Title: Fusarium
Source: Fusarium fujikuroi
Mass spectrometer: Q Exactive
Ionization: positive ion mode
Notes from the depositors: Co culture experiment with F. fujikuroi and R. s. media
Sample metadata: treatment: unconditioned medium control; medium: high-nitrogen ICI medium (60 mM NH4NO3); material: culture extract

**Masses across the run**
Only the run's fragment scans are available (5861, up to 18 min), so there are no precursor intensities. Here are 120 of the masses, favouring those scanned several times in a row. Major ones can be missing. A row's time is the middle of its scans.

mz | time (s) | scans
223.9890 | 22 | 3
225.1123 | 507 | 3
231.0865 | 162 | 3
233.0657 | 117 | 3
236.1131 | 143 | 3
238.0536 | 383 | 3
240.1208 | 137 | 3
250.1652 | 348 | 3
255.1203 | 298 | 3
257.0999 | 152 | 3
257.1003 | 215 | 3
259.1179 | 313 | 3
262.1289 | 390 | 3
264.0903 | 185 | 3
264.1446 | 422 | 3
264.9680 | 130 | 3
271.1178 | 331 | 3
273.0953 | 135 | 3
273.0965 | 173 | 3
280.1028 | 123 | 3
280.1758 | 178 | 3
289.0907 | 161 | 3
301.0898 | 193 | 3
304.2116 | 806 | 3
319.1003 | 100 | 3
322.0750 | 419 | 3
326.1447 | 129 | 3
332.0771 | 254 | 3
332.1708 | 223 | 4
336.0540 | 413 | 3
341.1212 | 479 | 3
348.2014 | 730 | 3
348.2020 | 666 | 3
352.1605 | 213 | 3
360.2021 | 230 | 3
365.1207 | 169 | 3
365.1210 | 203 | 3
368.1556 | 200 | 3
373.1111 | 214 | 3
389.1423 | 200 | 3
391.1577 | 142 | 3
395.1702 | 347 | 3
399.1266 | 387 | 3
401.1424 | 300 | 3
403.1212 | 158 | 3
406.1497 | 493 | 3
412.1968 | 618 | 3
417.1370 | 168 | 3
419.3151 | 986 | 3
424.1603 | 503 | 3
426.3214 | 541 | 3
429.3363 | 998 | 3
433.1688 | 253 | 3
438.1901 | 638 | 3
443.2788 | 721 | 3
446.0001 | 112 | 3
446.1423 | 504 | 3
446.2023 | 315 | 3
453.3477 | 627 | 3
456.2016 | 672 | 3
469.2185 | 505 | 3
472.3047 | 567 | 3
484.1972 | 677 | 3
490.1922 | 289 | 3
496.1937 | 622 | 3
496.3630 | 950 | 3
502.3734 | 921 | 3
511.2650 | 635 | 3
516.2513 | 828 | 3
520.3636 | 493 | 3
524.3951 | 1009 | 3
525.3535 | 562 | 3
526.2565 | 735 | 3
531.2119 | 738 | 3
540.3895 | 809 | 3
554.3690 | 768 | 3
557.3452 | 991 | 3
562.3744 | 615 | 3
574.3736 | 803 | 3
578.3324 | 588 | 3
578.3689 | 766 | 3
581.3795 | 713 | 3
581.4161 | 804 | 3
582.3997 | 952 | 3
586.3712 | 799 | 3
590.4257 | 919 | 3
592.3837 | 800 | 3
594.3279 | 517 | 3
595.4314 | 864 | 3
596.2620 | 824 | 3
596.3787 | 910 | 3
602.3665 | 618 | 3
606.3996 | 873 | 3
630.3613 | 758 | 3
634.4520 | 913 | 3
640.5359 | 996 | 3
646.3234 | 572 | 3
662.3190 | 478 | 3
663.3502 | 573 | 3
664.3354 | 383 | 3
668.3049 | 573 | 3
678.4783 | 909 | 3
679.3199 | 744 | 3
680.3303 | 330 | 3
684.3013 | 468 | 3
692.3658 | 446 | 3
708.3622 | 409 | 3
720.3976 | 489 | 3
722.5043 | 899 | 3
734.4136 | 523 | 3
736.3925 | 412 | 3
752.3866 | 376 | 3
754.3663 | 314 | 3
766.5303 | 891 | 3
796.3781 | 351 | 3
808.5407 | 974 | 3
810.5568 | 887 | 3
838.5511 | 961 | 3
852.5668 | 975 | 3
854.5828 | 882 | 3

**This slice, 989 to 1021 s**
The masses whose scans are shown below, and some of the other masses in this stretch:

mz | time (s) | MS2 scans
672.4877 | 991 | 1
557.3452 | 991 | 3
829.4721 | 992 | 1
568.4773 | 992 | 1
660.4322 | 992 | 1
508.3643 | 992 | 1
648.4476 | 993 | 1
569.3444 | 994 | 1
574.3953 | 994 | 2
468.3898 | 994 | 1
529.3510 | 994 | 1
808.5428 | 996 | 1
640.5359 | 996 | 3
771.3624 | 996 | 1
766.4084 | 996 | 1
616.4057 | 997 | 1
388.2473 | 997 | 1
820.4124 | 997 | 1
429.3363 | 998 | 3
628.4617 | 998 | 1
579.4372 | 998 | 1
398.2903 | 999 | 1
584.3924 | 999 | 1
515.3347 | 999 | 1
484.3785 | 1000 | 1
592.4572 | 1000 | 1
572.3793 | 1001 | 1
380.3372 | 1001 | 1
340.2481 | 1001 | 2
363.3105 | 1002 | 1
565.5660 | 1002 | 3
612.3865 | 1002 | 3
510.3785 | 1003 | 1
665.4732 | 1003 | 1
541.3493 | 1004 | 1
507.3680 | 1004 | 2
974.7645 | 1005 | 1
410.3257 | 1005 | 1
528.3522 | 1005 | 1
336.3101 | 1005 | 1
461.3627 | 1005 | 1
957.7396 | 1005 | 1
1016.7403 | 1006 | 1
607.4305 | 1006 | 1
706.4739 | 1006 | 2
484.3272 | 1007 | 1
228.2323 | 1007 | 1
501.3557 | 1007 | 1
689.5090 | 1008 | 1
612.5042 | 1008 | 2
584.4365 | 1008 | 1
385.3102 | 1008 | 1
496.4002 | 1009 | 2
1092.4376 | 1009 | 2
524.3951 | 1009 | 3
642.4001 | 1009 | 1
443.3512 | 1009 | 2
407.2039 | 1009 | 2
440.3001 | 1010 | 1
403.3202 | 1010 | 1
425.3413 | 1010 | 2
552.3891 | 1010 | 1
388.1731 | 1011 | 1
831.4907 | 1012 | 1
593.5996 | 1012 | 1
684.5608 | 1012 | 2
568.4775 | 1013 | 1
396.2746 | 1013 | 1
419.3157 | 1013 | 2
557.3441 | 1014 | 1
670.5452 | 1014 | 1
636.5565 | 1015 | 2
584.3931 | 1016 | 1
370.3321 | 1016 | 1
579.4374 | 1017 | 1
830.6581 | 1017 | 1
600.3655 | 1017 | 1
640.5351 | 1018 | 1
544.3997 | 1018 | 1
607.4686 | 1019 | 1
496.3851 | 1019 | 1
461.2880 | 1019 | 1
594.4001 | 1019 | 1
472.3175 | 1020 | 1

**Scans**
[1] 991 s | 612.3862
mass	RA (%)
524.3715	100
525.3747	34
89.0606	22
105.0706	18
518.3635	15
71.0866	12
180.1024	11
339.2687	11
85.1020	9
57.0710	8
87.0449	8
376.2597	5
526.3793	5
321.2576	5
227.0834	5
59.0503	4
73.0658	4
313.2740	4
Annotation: Ion C34H55NNaO7+, likely [M+Na]+ of C34H55NO7; structure open. Another ion of the same compound would help confirm this.
Assigned peaks:
524.3715: C31H51NNaO4+ loss of C3H4O3
339.2687: C24H35O+
180.1024: C10H14NO2+
105.0706: C8H9+
87.0449: C4H7O2+
85.1020: C6H13+
73.0658: C4H9O+
71.0866: C5H11+
57.0710: C4H9+

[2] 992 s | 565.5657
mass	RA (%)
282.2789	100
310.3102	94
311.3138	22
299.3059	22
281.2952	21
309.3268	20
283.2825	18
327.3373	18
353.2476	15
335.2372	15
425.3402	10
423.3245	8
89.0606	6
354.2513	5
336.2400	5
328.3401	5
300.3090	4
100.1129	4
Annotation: Likely N-[2-(hexadecanoylamino)ethyl]octadecanamide, CCCCCCCCCCCCCCCCCC(=O)NCCNC(=O)CCCCCCCCCCCCCCC or a close isomer (C36H72N2O2, [M+H]+).
Assigned peaks:
327.3373: C20H43N2O+
310.3102: C20H40NO+
309.3268: C20H41N2+
299.3059: C18H39N2O+
282.2789: C18H36NO+
281.2952: C18H37N2+
100.1129: C6H14N+

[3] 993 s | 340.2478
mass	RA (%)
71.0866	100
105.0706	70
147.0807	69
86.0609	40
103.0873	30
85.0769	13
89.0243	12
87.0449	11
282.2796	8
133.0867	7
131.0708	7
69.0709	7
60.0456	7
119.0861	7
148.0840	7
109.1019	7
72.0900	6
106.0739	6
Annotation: Tentative composition C19H34NO4+.
Assigned peaks:
147.0807: C10H11O+
131.0708: C6H11O3+
119.0861: C9H11+
109.1019: C8H13+
105.0706: C8H9+
89.0243: C3H5O3+
87.0449: C4H7O2+
71.0866: C5H11+
69.0709: C5H9+

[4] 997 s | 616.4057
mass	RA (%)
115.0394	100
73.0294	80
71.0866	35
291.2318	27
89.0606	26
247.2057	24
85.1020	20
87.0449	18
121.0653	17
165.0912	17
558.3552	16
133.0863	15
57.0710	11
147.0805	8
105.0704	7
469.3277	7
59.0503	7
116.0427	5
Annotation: Ion C32H58NO10+, likely [M+NH4]+ of C32H54O10; structure open.
Assigned peaks:
291.2318: C19H31O2+
247.2057: C17H27O+
165.0912: C10H13O2+
147.0805: C10H11O+
133.0863: C6H13O3+
121.0653: C8H9O+
115.0394: C5H7O3+
105.0704: C8H9+
89.0606: C4H9O2+
87.0449: C4H7O2+
85.1020: C6H13+
73.0294: C3H5O2+
71.0866: C5H11+
59.0503: C3H7O+
57.0710: C4H9+

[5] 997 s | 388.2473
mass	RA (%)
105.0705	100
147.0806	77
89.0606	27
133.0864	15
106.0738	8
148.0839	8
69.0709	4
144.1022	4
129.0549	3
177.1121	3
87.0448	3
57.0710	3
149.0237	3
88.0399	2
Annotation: Tentative composition C23H34NO4+.
Assigned peaks:
147.0806: C10H11O+
105.0705: C8H9+
69.0709: C5H9+

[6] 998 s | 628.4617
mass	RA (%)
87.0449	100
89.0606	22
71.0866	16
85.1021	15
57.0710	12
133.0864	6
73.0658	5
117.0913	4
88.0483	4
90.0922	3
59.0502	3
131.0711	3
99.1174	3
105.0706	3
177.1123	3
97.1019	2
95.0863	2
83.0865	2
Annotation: Ion C31H66NO11+, likely [M+NH4]+ of C31H62O11; structure open.
Assigned peaks:
133.0864: C6H13O3+
89.0606: C4H9O2+
87.0449: C4H7O2+
85.1021: C6H13+
73.0658: C4H9O+
71.0866: C5H11+

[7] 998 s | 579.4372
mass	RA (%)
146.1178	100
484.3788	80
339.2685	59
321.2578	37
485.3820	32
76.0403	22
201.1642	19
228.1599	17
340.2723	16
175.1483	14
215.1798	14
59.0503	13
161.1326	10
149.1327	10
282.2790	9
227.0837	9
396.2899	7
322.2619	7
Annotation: Ion C33H59N2O6+, likely [M+NH4]+ of C33H55NO6; structure open. Class: Steroids and steroid derivatives.
Assigned peaks:
484.3788: C31H50NO3+
282.2790: C18H36NO+
228.1599: C12H22NO3+
215.1798: C16H23+
201.1642: C15H21+
175.1483: C13H19+
161.1326: C12H17+
149.1327: C11H17+
146.1178: C7H16NO2+
76.0403: C2H6NO2+
59.0503: C3H7O+

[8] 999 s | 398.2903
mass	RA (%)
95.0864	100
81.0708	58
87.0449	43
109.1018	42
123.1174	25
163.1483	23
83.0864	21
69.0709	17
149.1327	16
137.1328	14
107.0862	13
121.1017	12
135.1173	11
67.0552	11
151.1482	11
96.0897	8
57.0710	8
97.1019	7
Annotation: Ion C22H40NO5+, likely [M+NH4]+ of C22H36O5; structure open.
Assigned peaks:
163.1483: C12H19+
151.1482: C11H19+
149.1327: C11H17+
137.1328: C10H17+
135.1173: C10H15+
123.1174: C9H15+
121.1017: C9H13+
109.1018: C8H13+
107.0862: C8H11+
97.1019: C7H13+
95.0864: C7H11+
87.0449: C4H7O2+
83.0864: C6H11+
81.0708: C6H9+
69.0709: C5H9+
67.0552: C5H7+

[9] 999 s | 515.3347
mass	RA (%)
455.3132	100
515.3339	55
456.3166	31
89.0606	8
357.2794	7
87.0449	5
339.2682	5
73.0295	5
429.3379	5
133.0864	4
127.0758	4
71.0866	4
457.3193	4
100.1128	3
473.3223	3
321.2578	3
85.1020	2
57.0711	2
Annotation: Ion C29H48NaO6+, likely [M+Na]+ of C29H48O6; structure open. Class: Steroids and steroid derivatives.
Possible structures for C29H48O6 [M+Na]+ (probability):
0.19 COC(=O)CCC(C)C1CCC2C3CCC4CC(OC)(OC)CCC4(C)C3CC(OC(C)=O)C12C
0.04 CC(=O)OC1CCC2(C)C(CCC3C2CC(O)C2(C)C(C(C)CCC(=O)OCCCO)CCC32)C1 (in silico)
0.77 not listed
Assigned peaks:
515.3339: C29H48NaO6+ (precursor)
455.3132: C27H44NaO4+ loss of C2H4O2
429.3379: C28H45O3+ loss of CH3NaO3
357.2794: C24H37O2+
127.0758: C7H11O2+
87.0449: C4H7O2+
73.0295: C3H5O2+

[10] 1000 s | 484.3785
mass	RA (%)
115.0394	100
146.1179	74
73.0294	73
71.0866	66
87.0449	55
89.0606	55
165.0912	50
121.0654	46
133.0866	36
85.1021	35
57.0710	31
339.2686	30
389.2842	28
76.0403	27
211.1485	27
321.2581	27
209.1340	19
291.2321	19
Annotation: The ion is C31H50NO3+. Another ion of the same compound would help confirm this.
Assigned peaks:
389.2842: C28H37O+
339.2686: C24H35O+
321.2581: C24H33+
291.2321: C19H31O2+
211.1485: C16H19+
209.1340: C16H17+
165.0912: C10H13O2+
146.1179: C7H16NO2+
121.0654: C8H9O+
115.0394: C5H7O3+
87.0449: C4H7O2+
85.1021: C6H13+
76.0403: C2H6NO2+
73.0294: C3H5O2+
71.0866: C5H11+
57.0710: C4H9+

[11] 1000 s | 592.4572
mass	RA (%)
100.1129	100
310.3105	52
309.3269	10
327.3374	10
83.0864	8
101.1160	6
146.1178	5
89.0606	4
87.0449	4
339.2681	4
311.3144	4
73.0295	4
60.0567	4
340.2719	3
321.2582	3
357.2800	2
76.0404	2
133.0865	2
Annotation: Fragments with one fitting formula: 146.1178 C7H16NO2+, 100.1129 C6H14N+, 83.0864 C6H11+.

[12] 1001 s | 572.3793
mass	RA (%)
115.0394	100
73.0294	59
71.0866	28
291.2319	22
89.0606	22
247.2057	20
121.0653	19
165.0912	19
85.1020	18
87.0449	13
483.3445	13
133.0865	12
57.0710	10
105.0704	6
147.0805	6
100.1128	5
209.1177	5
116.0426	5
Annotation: Ion C30H54NO9+, likely [M+NH4]+ of C30H50O9; structure open.
Assigned peaks:
291.2319: C19H31O2+
247.2057: C17H27O+
209.1177: C12H17O3+
165.0912: C10H13O2+
147.0805: C10H11O+
133.0865: C6H13O3+
121.0653: C8H9O+
115.0394: C5H7O3+
105.0704: C8H9+
89.0606: C4H9O2+
87.0449: C4H7O2+
85.1020: C6H13+
73.0294: C3H5O2+
71.0866: C5H11+
57.0710: C4H9+

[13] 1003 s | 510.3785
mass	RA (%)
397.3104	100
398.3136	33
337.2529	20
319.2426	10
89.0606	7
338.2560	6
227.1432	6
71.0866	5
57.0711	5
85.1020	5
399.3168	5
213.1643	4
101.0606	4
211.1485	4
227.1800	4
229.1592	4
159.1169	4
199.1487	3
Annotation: Elutes with scan 9, and together they fit one molecule, C29H48O6, as [M+Na]+ there and [M+NH4]+ here. So this ion is probably C29H52NO6+.
Assigned peaks:
397.3104: C27H41O2+
227.1432: C16H19O+
213.1643: C16H21+
85.1020: C6H13+
71.0866: C5H11+

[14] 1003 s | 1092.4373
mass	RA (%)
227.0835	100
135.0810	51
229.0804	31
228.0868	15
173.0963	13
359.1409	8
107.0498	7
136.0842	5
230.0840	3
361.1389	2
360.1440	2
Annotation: Fragments with one fitting formula: 135.0810 C9H11O+, 107.0498 C7H7O+.

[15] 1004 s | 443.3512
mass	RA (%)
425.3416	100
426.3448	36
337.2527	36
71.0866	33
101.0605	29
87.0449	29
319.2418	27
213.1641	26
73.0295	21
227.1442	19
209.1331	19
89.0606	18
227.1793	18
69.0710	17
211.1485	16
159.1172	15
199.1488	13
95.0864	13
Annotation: The ion is C29H47O3+. Class: Steroids and steroid derivatives.
Assigned peaks:
425.3416: C29H45O2+ loss of H2O
227.1793: C17H23+
227.1442: C16H19O+
213.1641: C16H21+
211.1485: C16H19+
209.1331: C16H17+
199.1488: C15H19+
159.1172: C12H15+
101.0605: C5H9O2+
95.0864: C7H11+
87.0449: C4H7O2+
73.0295: C3H5O2+
71.0866: C5H11+
69.0710: C5H9+

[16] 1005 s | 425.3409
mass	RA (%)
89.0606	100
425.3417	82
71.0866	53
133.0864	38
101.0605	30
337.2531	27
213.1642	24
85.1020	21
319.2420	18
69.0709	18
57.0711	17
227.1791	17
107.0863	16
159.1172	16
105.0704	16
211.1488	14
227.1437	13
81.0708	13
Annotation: The ion is C29H45O2+. Another ion of the same compound would help confirm this.
Assigned peaks:
425.3417: C29H45O2+ (precursor)
337.2531: C24H33O+ loss of C5H12O
227.1791: C17H23+
227.1437: C16H19O+
213.1642: C16H21+
211.1488: C16H19+
159.1172: C12H15+
107.0863: C8H11+
105.0704: C8H9+
101.0605: C5H9O2+
85.1020: C6H13+
81.0708: C6H9+
71.0866: C5H11+
69.0709: C5H9+

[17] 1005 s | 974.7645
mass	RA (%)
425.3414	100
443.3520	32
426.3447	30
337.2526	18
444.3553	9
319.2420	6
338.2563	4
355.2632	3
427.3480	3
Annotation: Tentatively CCCCCOC(=O)CCC(C)C1CCC2C3C(O)CC4CC(O)CCC4(C)C3CC(O)C12C or a related isomer (C29H50O5, [2M+NH4]+). Another ion of the same compound would help confirm this.
Assigned peaks:
443.3520: C29H47O3+
425.3414: C29H45O2+
337.2526: C24H33O+
319.2420: C24H31+

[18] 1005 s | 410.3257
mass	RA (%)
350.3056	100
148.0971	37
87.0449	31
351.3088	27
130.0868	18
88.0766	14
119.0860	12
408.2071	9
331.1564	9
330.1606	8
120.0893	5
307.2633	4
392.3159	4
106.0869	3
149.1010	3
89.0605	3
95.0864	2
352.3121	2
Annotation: Ion C24H44NO4+, likely [M+H]+ of C24H43NO4; structure open. Class: Fatty Acyls.
Possible structures for C24H43NO4 [M+H]+ (probability):
0.16 CCCCCC=CCC=CCCCCCCCC(=O)N(CCO)CCOC(C)=O (in silico)
0.84 not listed
Assigned peaks:
350.3056: C22H40NO2+ loss of C2H4O2
307.2633: C20H35O2+
148.0971: C6H14NO3+
130.0868: C6H12NO2+
119.0860: C9H11+
88.0766: C4H10NO+
87.0449: C4H7O2+

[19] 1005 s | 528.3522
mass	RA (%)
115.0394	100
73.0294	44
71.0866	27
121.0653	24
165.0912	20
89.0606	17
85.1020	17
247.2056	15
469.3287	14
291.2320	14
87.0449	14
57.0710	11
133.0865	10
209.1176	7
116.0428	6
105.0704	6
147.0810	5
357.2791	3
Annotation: Ion C28H50NO8+, likely [M+NH4]+ of C28H46O8; structure open.
Assigned peaks:
291.2320: C19H31O2+
247.2056: C17H27O+
209.1176: C12H17O3+
165.0912: C10H13O2+
147.0810: C10H11O+
121.0653: C8H9O+
115.0394: C5H7O3+
105.0704: C8H9+
87.0449: C4H7O2+
85.1020: C6H13+
73.0294: C3H5O2+
71.0866: C5H11+

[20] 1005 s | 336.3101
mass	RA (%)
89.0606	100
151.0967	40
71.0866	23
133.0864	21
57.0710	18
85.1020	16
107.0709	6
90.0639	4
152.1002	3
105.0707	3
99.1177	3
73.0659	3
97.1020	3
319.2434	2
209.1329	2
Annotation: Likely Triethylene Glycol Monododecyl Ether, CCCCCCCCCCCCOCCOCCOCCO or a close isomer (C18H38O4, [M+NH4]+). Class: Organooxygen compounds.
Assigned peaks:
151.0967: C6H15O4+
107.0709: C4H11O3+
85.1020: C6H13+
71.0866: C5H11+

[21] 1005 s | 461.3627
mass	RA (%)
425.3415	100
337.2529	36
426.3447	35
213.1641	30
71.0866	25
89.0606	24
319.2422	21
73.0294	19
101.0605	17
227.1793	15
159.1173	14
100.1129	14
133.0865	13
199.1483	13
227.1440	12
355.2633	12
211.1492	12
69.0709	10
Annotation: Appears at about the same time as scan 17, and the two masses fit one molecule, C29H50O5, as [2M+NH4]+ there and [M+H-H2O]+ here. Without that clue: Likely CC(C)C(C)OC(=O)CCC(C)C1CCC2C3C(O)CC4CC(O)CCC4(C)C3CC(O)C12C or a close isomer (C29H50O5, [M+H-H2O]+).
Possible structures for C29H50O5 [M+H-H2O]+ (probability):
0.14 CC(C)C(C)OC(=O)CCC(C)C1CCC2C3C(O)CC4CC(O)CCC4(C)C3CC(O)C12C
0.09 CCCCCOC(=O)CCC(C)C1CCC2C3C(O)CC4CC(O)CCC4(C)C3CC(O)C12C
0.77 not listed
Assigned peaks:
425.3415: C29H45O2+ loss of 2 H2O
227.1793: C17H23+
227.1440: C16H19O+
213.1641: C16H21+
211.1492: C16H19+
199.1483: C15H19+
159.1173: C12H15+
101.0605: C5H9O2+
73.0294: C3H5O2+
71.0866: C5H11+
69.0709: C5H9+

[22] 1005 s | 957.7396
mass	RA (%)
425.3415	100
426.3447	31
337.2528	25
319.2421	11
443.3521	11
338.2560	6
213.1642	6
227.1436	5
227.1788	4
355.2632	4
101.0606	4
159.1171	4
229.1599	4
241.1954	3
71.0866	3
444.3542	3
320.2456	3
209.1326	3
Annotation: Appears at about the same time as scan 21, and together they fit one molecule, C29H50O5, as [M+H-H2O]+ there and [2M+H]+ here. That would make the ion C58H101O10+.
Assigned peaks:
443.3521: C29H47O3+
425.3415: C29H45O2+
337.2528: C24H33O+
319.2421: C24H31+
227.1436: C16H19O+
213.1642: C16H21+

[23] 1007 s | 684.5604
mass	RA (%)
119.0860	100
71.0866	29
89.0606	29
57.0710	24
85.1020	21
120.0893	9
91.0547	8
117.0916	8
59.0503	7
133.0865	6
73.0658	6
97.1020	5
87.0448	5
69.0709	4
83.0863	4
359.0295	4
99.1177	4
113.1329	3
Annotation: Ion C36H78NO10+, likely [M+NH4]+ of C36H74O10; structure open. Class: Organooxygen compounds.
Possible structures for C36H74O10 [M+NH4]+ (probability):
0.23 CCCCCCCCCCCCOCC(C)OCC(C)OCC(C)OCC(C)OCC(C)OCC(C)OCCOCCOCCO
0.06 CCCCCCCCCCCCCCCCCCOCCOCCOCCOCCOCCOCCOCCOCCOCCO
0.04 CCCCCCCCCCCCCCOCC(C)OCC(C)OCC(C)OCC(C)OCCOCCOCCOCCOCCO
0.67 not listed
Assigned peaks:
119.0860: C9H11+
117.0916: C6H13O2+
97.1020: C7H13+
91.0547: C7H7+
87.0448: C4H7O2+
85.1020: C6H13+
73.0658: C4H9O+
71.0866: C5H11+
59.0503: C3H7O+

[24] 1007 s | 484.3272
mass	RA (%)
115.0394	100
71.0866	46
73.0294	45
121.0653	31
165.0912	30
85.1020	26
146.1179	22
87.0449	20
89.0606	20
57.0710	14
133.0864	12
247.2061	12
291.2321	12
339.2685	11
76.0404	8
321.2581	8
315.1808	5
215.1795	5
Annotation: Tentative composition C26H46NO7+.
Assigned peaks:
339.2685: C24H35O+
321.2581: C24H33+
315.1808: C16H27O6+
291.2321: C19H31O2+
247.2061: C17H27O+
215.1795: C16H23+
165.0912: C10H13O2+
121.0653: C8H9O+
115.0394: C5H7O3+
87.0449: C4H7O2+
85.1020: C6H13+
73.0294: C3H5O2+
71.0866: C5H11+
57.0710: C4H9+

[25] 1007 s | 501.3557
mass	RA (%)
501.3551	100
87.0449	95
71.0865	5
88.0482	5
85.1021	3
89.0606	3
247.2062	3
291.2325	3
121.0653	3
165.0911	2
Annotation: Tentatively CC(CCC(=O)OCC(C)(C)C)C1CCC2C3C(O)CC4CC(O)CCC4(C)C3CC(O)C12C or a related isomer (C29H50O5, [M+Na]+). Class: Steroids and steroid derivatives. Another ion of the same compound would help confirm this.
Assigned peaks:
501.3551: C29H50NaO5+ (precursor)
87.0449: C4H7O2+
71.0865: C5H11+

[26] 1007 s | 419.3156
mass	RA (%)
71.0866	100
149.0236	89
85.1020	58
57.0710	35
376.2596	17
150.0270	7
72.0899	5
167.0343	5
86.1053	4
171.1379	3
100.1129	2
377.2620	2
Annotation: Tentative composition C26H43O4+. This spectrum alone may not be enough to confirm it.
Assigned peaks:
167.0343: C8H7O4+
149.0236: C8H5O3+
85.1020: C6H13+
71.0866: C5H11+

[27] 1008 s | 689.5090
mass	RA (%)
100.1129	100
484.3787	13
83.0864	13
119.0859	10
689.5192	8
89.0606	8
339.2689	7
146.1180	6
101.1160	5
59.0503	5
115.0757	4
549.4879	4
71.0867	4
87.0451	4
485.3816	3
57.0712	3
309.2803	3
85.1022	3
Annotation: Candidate ion formulas, none certain: C40H69N2O7+ 0.44. Fragments with one fitting formula: 146.1180 C7H16NO2+, 119.0859 C9H11+, 100.1129 C6H14N+, 89.0606 C4H9O2+, 83.0864 C6H11+.

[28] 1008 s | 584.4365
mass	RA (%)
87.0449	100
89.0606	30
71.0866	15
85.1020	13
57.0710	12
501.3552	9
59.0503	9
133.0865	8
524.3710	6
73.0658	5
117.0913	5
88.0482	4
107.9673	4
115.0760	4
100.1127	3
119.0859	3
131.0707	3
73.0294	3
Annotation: Ion C29H62NO10+, likely [M+NH4]+ of C29H58O10; structure open.
Possible structures for C29H58O10 [M+NH4]+ (probability):
0.09 CCCCCCCCCCCOCCOCCOCCOCCOCCOCCOCCOCCC(=O)OC (in silico)
0.06 CCCCCCCCCCCOCCOCCOCCOCCOCCOCCOCCOCCOC(C)=O (in silico)
0.85 not listed
Assigned peaks:
133.0865: C6H13O3+
117.0913: C6H13O2+
89.0606: C4H9O2+
87.0449: C4H7O2+
85.1020: C6H13+
73.0658: C4H9O+
71.0866: C5H11+
59.0503: C3H7O+

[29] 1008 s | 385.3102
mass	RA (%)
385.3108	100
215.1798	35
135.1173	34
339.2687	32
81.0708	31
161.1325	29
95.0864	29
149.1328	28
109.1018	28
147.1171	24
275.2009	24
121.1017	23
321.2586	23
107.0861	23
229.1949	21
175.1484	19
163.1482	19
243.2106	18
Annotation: The ion is C26H41O2+. Class: Steroids and steroid derivatives.
Assigned peaks:
385.3108: C26H41O2+ (precursor)
339.2687: C24H35O+ loss of C2H6O
321.2586: C24H33+
275.2009: C18H27O2+
243.2106: C18H27+
229.1949: C17H25+
215.1798: C16H23+
175.1484: C13H19+
163.1482: C12H19+
161.1325: C12H17+
149.1328: C11H17+
147.1171: C11H15+
135.1173: C10H15+
121.1017: C9H13+
109.1018: C8H13+
107.0861: C8H11+
95.0864: C7H11+
81.0708: C6H9+

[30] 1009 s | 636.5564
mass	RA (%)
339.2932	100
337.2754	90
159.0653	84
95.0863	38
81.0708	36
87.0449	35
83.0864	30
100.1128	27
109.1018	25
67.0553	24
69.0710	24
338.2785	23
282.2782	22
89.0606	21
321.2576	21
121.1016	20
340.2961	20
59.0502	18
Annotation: The ion is C39H74NO5+. Class: Glycerolipids.
Assigned peaks:
339.2932: C24H37N+•
337.2754: C21H37O3+
321.2576: C24H33+
159.0653: C7H11O4+
121.1016: C9H13+
109.1018: C8H13+
95.0863: C7H11+
87.0449: C4H7O2+
83.0864: C6H11+
81.0708: C6H9+
69.0710: C5H9+
67.0553: C5H7+
59.0502: C3H7O+

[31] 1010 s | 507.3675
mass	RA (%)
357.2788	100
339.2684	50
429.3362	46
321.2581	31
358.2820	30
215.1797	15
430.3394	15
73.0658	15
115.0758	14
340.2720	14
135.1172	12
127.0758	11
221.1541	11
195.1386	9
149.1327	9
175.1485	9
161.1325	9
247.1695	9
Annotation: Ion C30H51O6+, likely [M+H]+ of C30H50O6; structure open. Class: Steroids and steroid derivatives.
Assigned peaks:
429.3362: C28H45O3+ loss of C2H6O3
357.2788: C24H37O2+
247.1695: C16H23O2+
221.1541: C14H21O2+
215.1797: C16H23+
195.1386: C12H19O2+
175.1485: C13H19+
161.1325: C12H17+
149.1327: C11H17+
135.1172: C10H15+
127.0758: C7H11O2+
115.0758: C6H11O2+
73.0658: C4H9O+

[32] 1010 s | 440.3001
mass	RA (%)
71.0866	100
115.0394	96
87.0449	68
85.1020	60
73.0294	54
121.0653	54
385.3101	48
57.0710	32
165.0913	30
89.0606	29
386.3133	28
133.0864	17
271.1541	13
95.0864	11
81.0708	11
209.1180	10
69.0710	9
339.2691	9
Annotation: Ion C24H42NO6+, likely [M+NH4]+ of C24H38O6; structure open.
Assigned peaks:
271.1541: C14H23O5+
209.1180: C12H17O3+
165.0913: C10H13O2+
121.0653: C8H9O+
115.0394: C5H7O3+
95.0864: C7H11+
87.0449: C4H7O2+
85.1020: C6H13+
81.0708: C6H9+
73.0294: C3H5O2+
71.0866: C5H11+
69.0710: C5H9+
57.0710: C4H9+

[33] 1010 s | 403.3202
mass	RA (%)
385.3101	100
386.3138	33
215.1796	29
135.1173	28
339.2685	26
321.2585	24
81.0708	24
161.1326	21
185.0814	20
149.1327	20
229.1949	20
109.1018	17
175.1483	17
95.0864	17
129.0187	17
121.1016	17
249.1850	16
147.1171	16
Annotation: Tentatively CCOC(=O)CCC(C)C1CCC2C3CC(O)C4CC(O)CCC4(C)C3CCC12C or a related isomer (C26H44O4, [M+H-H2O]+). Class: Steroids and steroid derivatives.
Possible structures (probability):
0.42 CCOC(=O)CCC(C)C1CCC2C3CC(O)C4CC(O)CCC4(C)C3CCC12C as [M+H-H2O]+
0.16 CCOC(=O)CCC(C)C1CCC2C3CC=C4CC(O)CCC4(C)C3CCC12C as [M+H]+
0.12 CCOC(=O)CCC(C)C1CCC2C3C(O)CC4CC(O)CCC4(C)C3CCC12C as [M+H-H2O]+
0.06 CCOC(=O)CCC(C)C1CCC2C3CCC4CC(O)CCC4(C)C3CC(O)C12C as [M+H-H2O]+
0.24 not listed
Assigned peaks:
385.3101: C26H41O2+ loss of H2O
339.2685: C24H35O+
321.2585: C24H33+
249.1850: C16H25O2+
229.1949: C17H25+
215.1796: C16H23+
175.1483: C13H19+
161.1326: C12H17+
149.1327: C11H17+
147.1171: C11H15+
135.1173: C10H15+
121.1016: C9H13+
109.1018: C8H13+
95.0864: C7H11+
81.0708: C6H9+

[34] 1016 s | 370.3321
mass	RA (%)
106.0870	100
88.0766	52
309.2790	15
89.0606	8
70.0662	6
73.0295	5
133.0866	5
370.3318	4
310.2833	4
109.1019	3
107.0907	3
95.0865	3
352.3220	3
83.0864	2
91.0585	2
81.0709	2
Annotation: Level 3: C22H43NO3 | [M+H]+ | FA 18:1 amide of diethanolamine or isomer. (N-acyl amide).
Assigned peaks:
370.3318: C22H44NO3+ (precursor)
352.3220: C22H42NO2+ loss of H2O
309.2790: C20H37O2+ loss of C2H7NO
106.0870: C4H12NO2+
88.0766: C4H10NO+
73.0295: C3H5O2+
70.0662: C4H8N+

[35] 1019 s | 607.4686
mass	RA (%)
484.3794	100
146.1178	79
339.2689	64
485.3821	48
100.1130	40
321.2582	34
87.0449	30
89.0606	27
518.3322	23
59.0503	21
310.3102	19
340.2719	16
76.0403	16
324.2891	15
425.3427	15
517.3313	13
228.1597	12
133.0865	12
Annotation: Fragments with one fitting formula: 146.1178 C7H16NO2+, 133.0865 C6H13O3+, 100.1130 C6H14N+, 89.0606 C4H9O2+, 87.0449 C4H7O2+, 76.0403 C2H6NO2+.

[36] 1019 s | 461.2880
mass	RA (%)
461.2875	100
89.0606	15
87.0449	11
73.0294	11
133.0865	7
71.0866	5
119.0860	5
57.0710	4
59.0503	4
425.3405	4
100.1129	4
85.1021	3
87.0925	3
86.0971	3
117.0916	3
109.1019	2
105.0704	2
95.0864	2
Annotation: Fragments with one fitting formula: 133.0865 C6H13O3+, 119.0860 C9H11+, 117.0916 C6H13O2+, 109.1019 C8H13+, 105.0704 C8H9+, 100.1129 C6H14N+, 95.0864 C7H11+, 89.0606 C4H9O2+, 87.0925 C4H11N2+, 87.0449 C4H7O2+, 86.0971 C5H12N+, 85.1021 C6H13+.

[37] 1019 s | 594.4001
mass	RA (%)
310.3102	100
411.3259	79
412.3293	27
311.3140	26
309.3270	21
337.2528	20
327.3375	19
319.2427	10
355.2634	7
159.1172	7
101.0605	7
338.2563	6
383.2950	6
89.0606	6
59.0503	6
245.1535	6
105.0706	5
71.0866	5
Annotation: Fragments with one fitting formula: 159.1172 C12H15+, 105.0706 C8H9+, 101.0605 C5H9O2+, 89.0606 C4H9O2+.

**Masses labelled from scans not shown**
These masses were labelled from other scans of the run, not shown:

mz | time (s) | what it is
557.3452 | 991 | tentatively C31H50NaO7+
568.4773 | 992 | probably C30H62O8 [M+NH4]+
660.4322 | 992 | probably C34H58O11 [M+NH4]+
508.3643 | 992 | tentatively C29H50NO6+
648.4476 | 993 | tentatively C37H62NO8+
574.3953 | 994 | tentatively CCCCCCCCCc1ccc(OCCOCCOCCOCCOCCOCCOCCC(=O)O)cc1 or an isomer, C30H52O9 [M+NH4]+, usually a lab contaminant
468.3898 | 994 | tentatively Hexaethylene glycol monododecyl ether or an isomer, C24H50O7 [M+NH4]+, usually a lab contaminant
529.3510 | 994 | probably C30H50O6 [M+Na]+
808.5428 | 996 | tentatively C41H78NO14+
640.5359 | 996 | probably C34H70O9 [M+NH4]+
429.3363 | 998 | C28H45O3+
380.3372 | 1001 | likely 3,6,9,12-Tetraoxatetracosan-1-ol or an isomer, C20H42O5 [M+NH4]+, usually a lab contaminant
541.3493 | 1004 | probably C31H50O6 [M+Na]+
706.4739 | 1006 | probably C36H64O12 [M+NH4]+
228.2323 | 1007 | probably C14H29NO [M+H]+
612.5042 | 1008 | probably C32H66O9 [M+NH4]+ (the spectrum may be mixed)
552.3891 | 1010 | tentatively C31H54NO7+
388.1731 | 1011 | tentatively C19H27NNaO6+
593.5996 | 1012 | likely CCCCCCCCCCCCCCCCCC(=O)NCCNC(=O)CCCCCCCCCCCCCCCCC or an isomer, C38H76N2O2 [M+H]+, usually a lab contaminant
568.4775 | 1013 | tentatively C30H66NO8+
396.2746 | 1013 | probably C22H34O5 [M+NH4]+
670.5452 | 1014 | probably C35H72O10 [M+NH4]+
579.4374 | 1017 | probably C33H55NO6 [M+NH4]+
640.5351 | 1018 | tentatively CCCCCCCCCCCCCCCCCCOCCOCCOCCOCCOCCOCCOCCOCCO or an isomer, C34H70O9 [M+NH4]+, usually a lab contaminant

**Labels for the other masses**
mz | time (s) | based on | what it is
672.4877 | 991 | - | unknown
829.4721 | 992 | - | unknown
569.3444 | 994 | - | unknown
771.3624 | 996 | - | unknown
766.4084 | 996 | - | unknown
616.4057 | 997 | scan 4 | probably C32H54O10 [M+NH4]+
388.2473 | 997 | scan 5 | tentatively C23H34NO4+
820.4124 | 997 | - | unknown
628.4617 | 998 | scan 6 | probably C31H62O11 [M+NH4]+
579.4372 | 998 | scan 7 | probably C33H55NO6 [M+NH4]+
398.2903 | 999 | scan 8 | probably C22H36O5 [M+NH4]+
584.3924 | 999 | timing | probably [M+Na]+ of the molecule that gives 579.4372 (C33H55NO6)
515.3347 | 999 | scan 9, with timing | probably [M+Na]+ of the molecule that gives 510.3785 (C29H48O6)
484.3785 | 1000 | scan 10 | probably C31H50NO3+
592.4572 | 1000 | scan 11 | unknown
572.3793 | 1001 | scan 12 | probably C30H50O9 [M+NH4]+
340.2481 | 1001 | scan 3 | tentatively C19H34NO4+
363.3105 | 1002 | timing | probably [M+H]+ of the molecule that gives 380.3372 (likely 3,6,9,12-Tetraoxatetracosan-1-ol or an isomer), usually a lab contaminant
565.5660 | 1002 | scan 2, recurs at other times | likely N-[2-(hexadecanoylamino)ethyl]octadecanamide or an isomer, C36H72N2O2 [M+H]+, usually a lab contaminant (perhaps background, or a peak's tail)
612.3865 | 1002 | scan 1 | probably C34H55NO7 [M+Na]+
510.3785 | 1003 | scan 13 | probably C29H48O6 [M+NH4]+
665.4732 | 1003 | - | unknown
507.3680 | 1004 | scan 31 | probably C30H50O6 [M+H]+
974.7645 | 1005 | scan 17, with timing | tentatively CCCCCOC(=O)CCC(C)C1CCC2C3C(O)CC4CC(O)CCC4(C)C3CC(O)C12C or an isomer, C29H50O5 [2M+NH4]+, though it may just be [2M+NH4]+ of the molecule that gives 461.3627 (C29H50O5)
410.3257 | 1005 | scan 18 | probably C24H43NO4 [M+H]+
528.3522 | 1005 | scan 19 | probably C28H46O8 [M+NH4]+
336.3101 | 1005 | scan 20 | likely Triethylene Glycol Monododecyl Ether or an isomer, C18H38O4 [M+NH4]+, usually a lab contaminant
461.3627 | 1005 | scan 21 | likely CC(C)C(C)OC(=O)CCC(C)C1CCC2C3C(O)CC4CC(O)CCC4(C)C3CC(O)C12C or an isomer, C29H50O5 [M+H-H2O]+
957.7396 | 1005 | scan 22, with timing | probably [2M+H]+ of the molecule that gives 461.3627 (C29H50O5)
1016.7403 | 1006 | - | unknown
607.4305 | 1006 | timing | probably [M+NH4]+ of the molecule that gives 612.3865 (C34H55NO7)
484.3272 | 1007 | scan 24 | tentatively C26H46NO7+
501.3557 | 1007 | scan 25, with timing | tentatively CC(CCC(=O)OCC(C)(C)C)C1CCC2C3C(O)CC4CC(O)CCC4(C)C3CC(O)C12C or an isomer, C29H50O5 [M+Na]+, though it may just be [M+H-H2O]+ of the molecule that gives 541.3493 (C31H50O6)
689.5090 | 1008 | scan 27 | unknown
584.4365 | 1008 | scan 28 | probably C29H58O10 [M+NH4]+
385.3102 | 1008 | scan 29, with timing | probably [M+H-2H2O]+ of the molecule that gives 403.3202 (C26H44O4)
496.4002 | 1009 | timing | probably [M+NH4]+ of the molecule that gives 461.3627 (C29H50O5)
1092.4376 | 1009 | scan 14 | unknown
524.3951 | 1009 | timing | probably [M+NH4]+ of the molecule that gives 507.3680 (C30H50O6)
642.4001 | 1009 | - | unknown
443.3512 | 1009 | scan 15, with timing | probably [M+H-2H2O]+ of the molecule that gives 461.3627 (C29H50O5)
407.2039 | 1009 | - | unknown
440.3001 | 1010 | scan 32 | probably C24H38O6 [M+NH4]+
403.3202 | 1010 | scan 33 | tentatively CCOC(=O)CCC(C)C1CCC2C3CC(O)C4CC(O)CCC4(C)C3CCC12C or an isomer, C26H44O4 [M+H-H2O]+
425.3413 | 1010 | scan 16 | probably C29H45O2+
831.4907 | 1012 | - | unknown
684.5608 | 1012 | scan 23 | probably C36H74O10 [M+NH4]+
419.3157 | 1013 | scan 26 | tentatively C26H43O4+
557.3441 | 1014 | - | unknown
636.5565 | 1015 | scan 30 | C39H74NO5+
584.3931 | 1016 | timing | probably [M+Na]+ of the molecule that gives 579.4374 (C33H55NO6)
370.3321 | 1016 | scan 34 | tentatively FA 18:1 amide of diethanolamine or an isomer, C22H43NO3 [M+H]+, usually a lab contaminant
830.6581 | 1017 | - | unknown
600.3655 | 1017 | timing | probably [M+K]+ of the molecule that gives 579.4374 (C33H55NO6)
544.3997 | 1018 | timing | probably [M+H-H2O]+ of the molecule that gives 579.4374 (C33H55NO6)
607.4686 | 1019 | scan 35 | unknown
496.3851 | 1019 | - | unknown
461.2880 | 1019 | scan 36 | unknown
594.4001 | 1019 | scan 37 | unknown
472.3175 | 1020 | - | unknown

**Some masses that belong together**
- At 998 s, 2 masses probably come from one molecule, C33H55NO6: 579.4372 [M+NH4]+ and 584.3924 [M+Na]+.
- At 1001 s, 2 masses probably come from one molecule, likely 3,6,9,12-Tetraoxatetracosan-1-ol or an isomer (C20H42O5), usually a lab contaminant: 380.3372 [M+NH4]+ and 363.3105 [M+H]+.
- At 1002 s, 2 masses probably come from one molecule, C34H55NO7: 612.3865 [M+Na]+ and 607.4305 [M+NH4]+.
- At 1003 s, 2 masses probably come from one molecule, C29H48O6: 510.3785 [M+NH4]+ and 515.3347 [M+Na]+.
- At 1004 s, 2 masses probably come from one molecule, C30H50O6: 507.3680 [M+H]+ and 524.3951 [M+NH4]+.
- At 1005 s, 4 masses probably come from one molecule, likely CC(C)C(C)OC(=O)CCC(C)C1CCC2C3C(O)CC4CC(O)CCC4(C)C3CC(O)C12C or an isomer (C29H50O5): 461.3627 [M+H-H2O]+, 496.4002 [M+NH4]+, 443.3512 [M+H-2H2O]+ and 957.7396 [2M+H]+.
- At 1010 s, 2 masses probably come from one molecule, tentatively CCOC(=O)CCC(C)C1CCC2C3CC(O)C4CC(O)CCC4(C)C3CCC12C or an isomer (C26H44O4): 403.3202 [M+H-H2O]+ and 385.3102 [M+H-2H2O]+.
- At 1017 s, 4 masses probably come from one molecule, C33H55NO6: 579.4374 [M+NH4]+, 584.3931 [M+Na]+, 600.3655 [M+K]+ and 544.3997 [M+H-H2O]+.